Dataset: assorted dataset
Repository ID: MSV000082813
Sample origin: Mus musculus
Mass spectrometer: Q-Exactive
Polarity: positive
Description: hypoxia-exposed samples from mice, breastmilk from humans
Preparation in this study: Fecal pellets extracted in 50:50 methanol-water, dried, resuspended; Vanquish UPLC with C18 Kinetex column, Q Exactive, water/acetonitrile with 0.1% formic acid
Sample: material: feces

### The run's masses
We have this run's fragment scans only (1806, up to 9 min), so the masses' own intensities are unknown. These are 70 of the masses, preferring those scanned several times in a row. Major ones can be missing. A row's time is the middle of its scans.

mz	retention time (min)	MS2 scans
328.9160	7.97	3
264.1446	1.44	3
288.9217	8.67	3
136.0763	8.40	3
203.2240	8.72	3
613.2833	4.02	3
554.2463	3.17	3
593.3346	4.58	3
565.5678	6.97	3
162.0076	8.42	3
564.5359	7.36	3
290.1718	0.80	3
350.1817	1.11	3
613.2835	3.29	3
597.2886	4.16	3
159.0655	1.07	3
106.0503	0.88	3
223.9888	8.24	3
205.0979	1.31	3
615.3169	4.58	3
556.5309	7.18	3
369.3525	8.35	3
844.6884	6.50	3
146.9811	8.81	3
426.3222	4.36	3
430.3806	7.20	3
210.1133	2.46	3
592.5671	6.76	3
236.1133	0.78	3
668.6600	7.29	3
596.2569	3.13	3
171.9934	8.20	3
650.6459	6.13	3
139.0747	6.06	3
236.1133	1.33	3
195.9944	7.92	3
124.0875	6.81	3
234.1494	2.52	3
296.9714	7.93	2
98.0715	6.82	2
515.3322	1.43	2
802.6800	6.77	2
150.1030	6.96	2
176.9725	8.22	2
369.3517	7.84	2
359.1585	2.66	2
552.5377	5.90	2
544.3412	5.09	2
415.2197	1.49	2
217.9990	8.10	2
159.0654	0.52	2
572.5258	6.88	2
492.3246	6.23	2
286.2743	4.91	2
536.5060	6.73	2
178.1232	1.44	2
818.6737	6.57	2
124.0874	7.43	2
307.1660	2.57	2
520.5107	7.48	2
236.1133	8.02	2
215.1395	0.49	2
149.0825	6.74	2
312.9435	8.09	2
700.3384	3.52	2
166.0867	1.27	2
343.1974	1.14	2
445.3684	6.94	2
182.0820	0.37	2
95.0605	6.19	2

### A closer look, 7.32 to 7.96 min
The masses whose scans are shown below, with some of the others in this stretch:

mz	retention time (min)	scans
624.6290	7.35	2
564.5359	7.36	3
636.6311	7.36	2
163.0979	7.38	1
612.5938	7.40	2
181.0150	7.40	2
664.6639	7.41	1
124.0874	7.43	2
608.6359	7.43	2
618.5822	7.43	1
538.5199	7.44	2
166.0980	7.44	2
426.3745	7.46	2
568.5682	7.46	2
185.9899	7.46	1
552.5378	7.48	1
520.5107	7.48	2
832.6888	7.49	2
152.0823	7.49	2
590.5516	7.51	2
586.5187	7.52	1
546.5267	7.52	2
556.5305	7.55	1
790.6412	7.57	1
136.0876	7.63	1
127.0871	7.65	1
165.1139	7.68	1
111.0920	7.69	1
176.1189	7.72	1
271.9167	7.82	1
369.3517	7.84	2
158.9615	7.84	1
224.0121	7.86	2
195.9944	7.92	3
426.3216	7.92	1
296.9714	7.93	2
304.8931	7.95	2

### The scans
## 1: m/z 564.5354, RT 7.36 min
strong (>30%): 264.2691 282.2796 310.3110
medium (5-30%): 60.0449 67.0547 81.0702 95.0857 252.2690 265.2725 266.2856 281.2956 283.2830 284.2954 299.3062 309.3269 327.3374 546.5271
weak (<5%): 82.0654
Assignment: Lipid: Cer 18:1;O2/18:1 (C36H69NO3, [M+H]+).
Annotated peaks: 546.5271 C36H68NO2+; 310.3110 C20H40NO+; 284.2954 C18H38NO+; 282.2796 C18H36NO+; 266.2856 C18H36N+; 264.2691 C18H34N+; 252.2690 C17H34N+; 95.0857 C7H11+; 82.0654 C5H8N+; 81.0702 C6H9+; 67.0547 C5H7+; 60.0449 C2H6NO+

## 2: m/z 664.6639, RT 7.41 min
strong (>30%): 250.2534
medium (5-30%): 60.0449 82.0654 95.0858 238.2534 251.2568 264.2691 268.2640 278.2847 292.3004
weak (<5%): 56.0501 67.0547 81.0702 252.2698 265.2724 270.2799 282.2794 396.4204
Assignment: C43H86NO3+; most likely C43H85NO3 as [M+H]+. No structure assigned. (p = 0.99).
Annotated peaks: 292.3004 C20H38N+; 278.2847 C19H36N+; 268.2640 C17H34NO+; 264.2691 C18H34N+; 252.2698 C17H34N+; 250.2534 C17H32N+; 238.2534 C16H32N+; 95.0858 C7H11+; 82.0654 C5H8N+; 81.0702 C6H9+; 60.0449 C2H6NO+

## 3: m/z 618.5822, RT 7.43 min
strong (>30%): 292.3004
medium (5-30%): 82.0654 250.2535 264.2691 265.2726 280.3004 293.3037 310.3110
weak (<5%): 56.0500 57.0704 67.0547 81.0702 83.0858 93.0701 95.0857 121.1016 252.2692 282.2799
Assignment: C40H76NO3+; most likely C40H75NO3 as [M+H]+. No structure assigned. (p = 0.86).
Annotated peaks: 310.3110 C20H40NO+; 292.3004 C20H38N+; 280.3004 C19H38N+; 264.2691 C18H34N+; 250.2535 C17H32N+; 95.0857 C7H11+; 82.0654 C5H8N+; 81.0702 C6H9+

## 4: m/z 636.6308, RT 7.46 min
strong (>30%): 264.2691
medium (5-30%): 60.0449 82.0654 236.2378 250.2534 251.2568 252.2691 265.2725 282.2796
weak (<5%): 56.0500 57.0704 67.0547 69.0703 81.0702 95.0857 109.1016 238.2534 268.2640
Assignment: Level 3: Cer 18:1;O2/23:0 | C41H81NO3 | [M+H]+. Double-bond positions are not determined.
Annotated peaks: 282.2796 C18H36NO+; 264.2691 C18H34N+; 252.2691 C17H34N+; 250.2534 C17H32N+; 236.2378 C16H30N+; 82.0654 C5H8N+; 60.0449 C2H6NO+

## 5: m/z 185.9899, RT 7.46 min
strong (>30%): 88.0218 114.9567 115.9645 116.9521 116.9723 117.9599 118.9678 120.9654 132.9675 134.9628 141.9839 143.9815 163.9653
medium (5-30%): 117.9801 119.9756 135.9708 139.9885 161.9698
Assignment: Likely inorganic or metal-containing ion. (p = 0.80)

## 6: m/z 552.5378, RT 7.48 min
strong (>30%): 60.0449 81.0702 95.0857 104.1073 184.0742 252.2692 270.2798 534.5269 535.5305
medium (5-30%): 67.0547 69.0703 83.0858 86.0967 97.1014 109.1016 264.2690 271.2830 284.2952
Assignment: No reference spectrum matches. Formula: undetermined. Neutral losses: H2O to 534.5269. By mass alone: 109.1016 C8H13+, 104.1073 C5H14NO+, 97.1014 C7H13+, 95.0857 C7H11+, 86.0967 C5H12N+, 83.0858 C6H11+, 81.0702 C6H9+, 69.0703 C5H9+, 67.0547 C5H7+, 60.0449 C2H6NO+.

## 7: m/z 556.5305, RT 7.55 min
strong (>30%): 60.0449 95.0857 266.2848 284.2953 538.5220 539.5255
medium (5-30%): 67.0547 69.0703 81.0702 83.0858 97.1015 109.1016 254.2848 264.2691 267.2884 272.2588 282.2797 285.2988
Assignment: C34H70NO4+; most likely C34H69NO4 as [M+H]+. No structure assigned. (p = 0.99). Likely class: Sphingolipids.
Annotated peaks: 538.5220 C34H68NO3+; 284.2953 C18H38NO+; 282.2797 C18H36NO+; 272.2588 C16H34NO2+; 266.2848 C18H36N+; 264.2691 C18H34N+; 254.2848 C17H36N+; 109.1016 C8H13+; 97.1015 C7H13+; 95.0857 C7H11+; 83.0858 C6H11+; 81.0702 C6H9+; 69.0703 C5H9+; 67.0547 C5H7+; 60.0449 C2H6NO+

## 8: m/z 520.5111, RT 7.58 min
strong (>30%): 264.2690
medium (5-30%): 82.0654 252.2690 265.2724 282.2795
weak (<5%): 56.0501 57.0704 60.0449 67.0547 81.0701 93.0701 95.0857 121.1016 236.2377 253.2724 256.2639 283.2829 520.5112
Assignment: Appears at about the same time as scan 7, and the two masses fit one molecule, C34H69NO4, as [M+H]+ there and [M+H-2H2O]+ here. Going by this scan only: ceramide; Cer 18:1;O2/16:0; C34H67NO3; [M+H-H2O]+.
Annotated peaks: 520.5112 C34H66NO2+ (precursor); 282.2795 C18H36NO+; 264.2690 C18H34N+; 252.2690 C17H34N+; 236.2377 C16H30N+; 82.0654 C5H8N+

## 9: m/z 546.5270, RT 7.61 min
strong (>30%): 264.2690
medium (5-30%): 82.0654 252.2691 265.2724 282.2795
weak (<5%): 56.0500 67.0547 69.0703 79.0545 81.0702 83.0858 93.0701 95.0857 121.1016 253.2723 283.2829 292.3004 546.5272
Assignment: Cer 18:1;O2/18:1, C36H69NO3, [M+H-H2O]+; ceramide by its class-specific fragments.
Annotated peaks: 546.5272 C36H68NO2+ (precursor); 282.2795 C18H36NO+; 264.2690 C18H34N+; 252.2691 C17H34N+; 82.0654 C5H8N+

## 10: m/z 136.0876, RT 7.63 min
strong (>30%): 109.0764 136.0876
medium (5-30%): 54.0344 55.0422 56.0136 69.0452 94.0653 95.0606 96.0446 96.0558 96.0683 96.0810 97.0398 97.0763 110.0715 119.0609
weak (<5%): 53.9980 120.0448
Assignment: Composition C7H10N3+; not identified further. (p = 0.94).
Annotated peaks: 136.0876 C7H10N3+ (precursor); 119.0609 C7H7N2+; 110.0715 C5H8N3+; 109.0764 C6H9N2+; 97.0763 C5H9N2+; 96.0810 C6H10N+; 96.0558 C4H6N3+; 95.0606 C5H7N2+; 94.0653 C6H8N+; 69.0452 C3H5N2+; 54.0344 C3H4N+

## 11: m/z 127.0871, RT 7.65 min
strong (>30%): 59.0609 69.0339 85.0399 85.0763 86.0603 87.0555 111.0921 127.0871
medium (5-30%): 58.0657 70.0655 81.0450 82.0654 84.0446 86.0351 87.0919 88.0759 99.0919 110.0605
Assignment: Composition C6H11N2O+; not identified further. (p = 0.99).
Annotated peaks: 127.0871 C6H11N2O+ (precursor); 110.0605 C6H8NO+; 99.0919 C5H11N2+; 88.0759 C4H10NO+; 87.0555 C3H7N2O+; 86.0603 C4H8NO+; 85.0763 C4H9N2+; 85.0399 C3H5N2O+; 84.0446 C4H6NO+; 82.0654 C5H8N+; 81.0450 C4H5N2+; 70.0655 C4H8N+; 69.0339 C4H5O+; 59.0609 C2H7N2+; 58.0657 C3H8N+

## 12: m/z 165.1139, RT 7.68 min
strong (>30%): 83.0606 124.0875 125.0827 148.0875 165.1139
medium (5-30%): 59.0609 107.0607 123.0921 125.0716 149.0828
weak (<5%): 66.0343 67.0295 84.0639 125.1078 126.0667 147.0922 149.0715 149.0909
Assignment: Composition C8H13N4+; not identified further. (p = 1.00).
Annotated peaks: 165.1139 C8H13N4+ (precursor); 149.0828 C7H9N4+; 148.0875 C8H10N3+; 125.1078 C7H13N2+; 125.0827 C5H9N4+; 124.0875 C6H10N3+; 123.0921 C7H11N2+; 107.0607 C6H7N2+; 83.0606 C4H7N2+; 66.0343 C4H4N+; 59.0609 C2H7N2+

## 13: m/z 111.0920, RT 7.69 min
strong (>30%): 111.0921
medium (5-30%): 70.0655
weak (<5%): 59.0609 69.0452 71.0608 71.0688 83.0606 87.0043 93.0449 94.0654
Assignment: Composition C6H11N2+; not identified further. (p = 1.00).
Annotated peaks: 111.0921 C6H11N2+ (precursor); 83.0606 C4H7N2+; 71.0608 C3H7N2+; 70.0655 C4H8N+; 69.0452 C3H5N2+; 59.0609 C2H7N2+

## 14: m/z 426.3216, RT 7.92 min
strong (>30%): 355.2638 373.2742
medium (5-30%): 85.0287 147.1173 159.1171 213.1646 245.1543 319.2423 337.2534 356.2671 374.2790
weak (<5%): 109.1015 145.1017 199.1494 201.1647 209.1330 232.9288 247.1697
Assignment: C24H40O5, seen as [M+NH4]+. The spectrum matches cholic acid, CC(CCC(=O)O)C1CCC2C3C(O)CC4CC(O)CCC4(C)C3CC(O)C12C (MSI level 2). Class: Lipids and lipid-like molecules > Steroids and steroid derivatives.
Annotated peaks: 373.2742 C24H37O3+; 355.2638 C24H35O2+; 337.2534 C24H33O+; 213.1646 C16H21+; 209.1330 C16H17+; 199.1494 C15H19+; 159.1171 C12H15+; 147.1173 C11H15+; 145.1017 C11H13+

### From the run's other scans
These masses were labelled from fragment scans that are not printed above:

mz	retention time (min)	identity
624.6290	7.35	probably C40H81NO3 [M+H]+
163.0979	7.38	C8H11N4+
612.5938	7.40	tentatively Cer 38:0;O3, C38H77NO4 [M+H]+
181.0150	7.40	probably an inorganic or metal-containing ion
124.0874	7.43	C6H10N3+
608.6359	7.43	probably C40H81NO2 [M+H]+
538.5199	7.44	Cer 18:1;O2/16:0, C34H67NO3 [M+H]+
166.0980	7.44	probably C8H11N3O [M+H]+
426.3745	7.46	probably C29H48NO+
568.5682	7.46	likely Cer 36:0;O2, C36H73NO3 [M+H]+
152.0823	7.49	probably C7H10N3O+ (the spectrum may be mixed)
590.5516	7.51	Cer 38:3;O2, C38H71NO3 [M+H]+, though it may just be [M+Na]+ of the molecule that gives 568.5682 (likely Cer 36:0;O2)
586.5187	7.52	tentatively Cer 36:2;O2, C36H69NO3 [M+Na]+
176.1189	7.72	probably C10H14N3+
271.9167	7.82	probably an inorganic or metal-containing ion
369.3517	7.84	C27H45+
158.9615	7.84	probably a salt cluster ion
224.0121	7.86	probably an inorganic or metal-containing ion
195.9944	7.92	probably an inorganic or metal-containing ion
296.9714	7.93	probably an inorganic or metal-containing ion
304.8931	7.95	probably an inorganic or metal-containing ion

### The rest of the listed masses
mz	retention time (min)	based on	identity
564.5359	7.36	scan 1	Cer 18:1;O2/18:1, C36H69NO3 [M+H]+
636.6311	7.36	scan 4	Cer 18:1;O2/23:0, C41H81NO3 [M+H]+
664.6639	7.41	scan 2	probably C43H85NO3 [M+H]+
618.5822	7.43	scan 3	probably C40H75NO3 [M+H]+
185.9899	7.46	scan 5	probably an inorganic or metal-containing ion
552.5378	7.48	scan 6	unknown
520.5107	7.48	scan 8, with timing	probably [M+H-H2O]+ of the molecule that gives 538.5199 (Cer 18:1;O2/16:0)
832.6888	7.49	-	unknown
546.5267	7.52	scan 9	Cer 18:1;O2/18:1, C36H69NO3 [M+H-H2O]+
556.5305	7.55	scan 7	probably C34H69NO4 [M+H]+
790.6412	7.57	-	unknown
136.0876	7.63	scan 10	C7H10N3+
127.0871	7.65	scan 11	C6H11N2O+
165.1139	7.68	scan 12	C8H13N4+
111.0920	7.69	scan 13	C6H11N2+
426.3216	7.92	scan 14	putatively cholic acid, C24H40O5 [M+NH4]+

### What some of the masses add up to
- At 7.44 min, 2 masses probably come from one molecule, Cer 18:1;O2/16:0 (C34H67NO3): 538.5199 [M+H]+ and 520.5107 [M+H-H2O]+.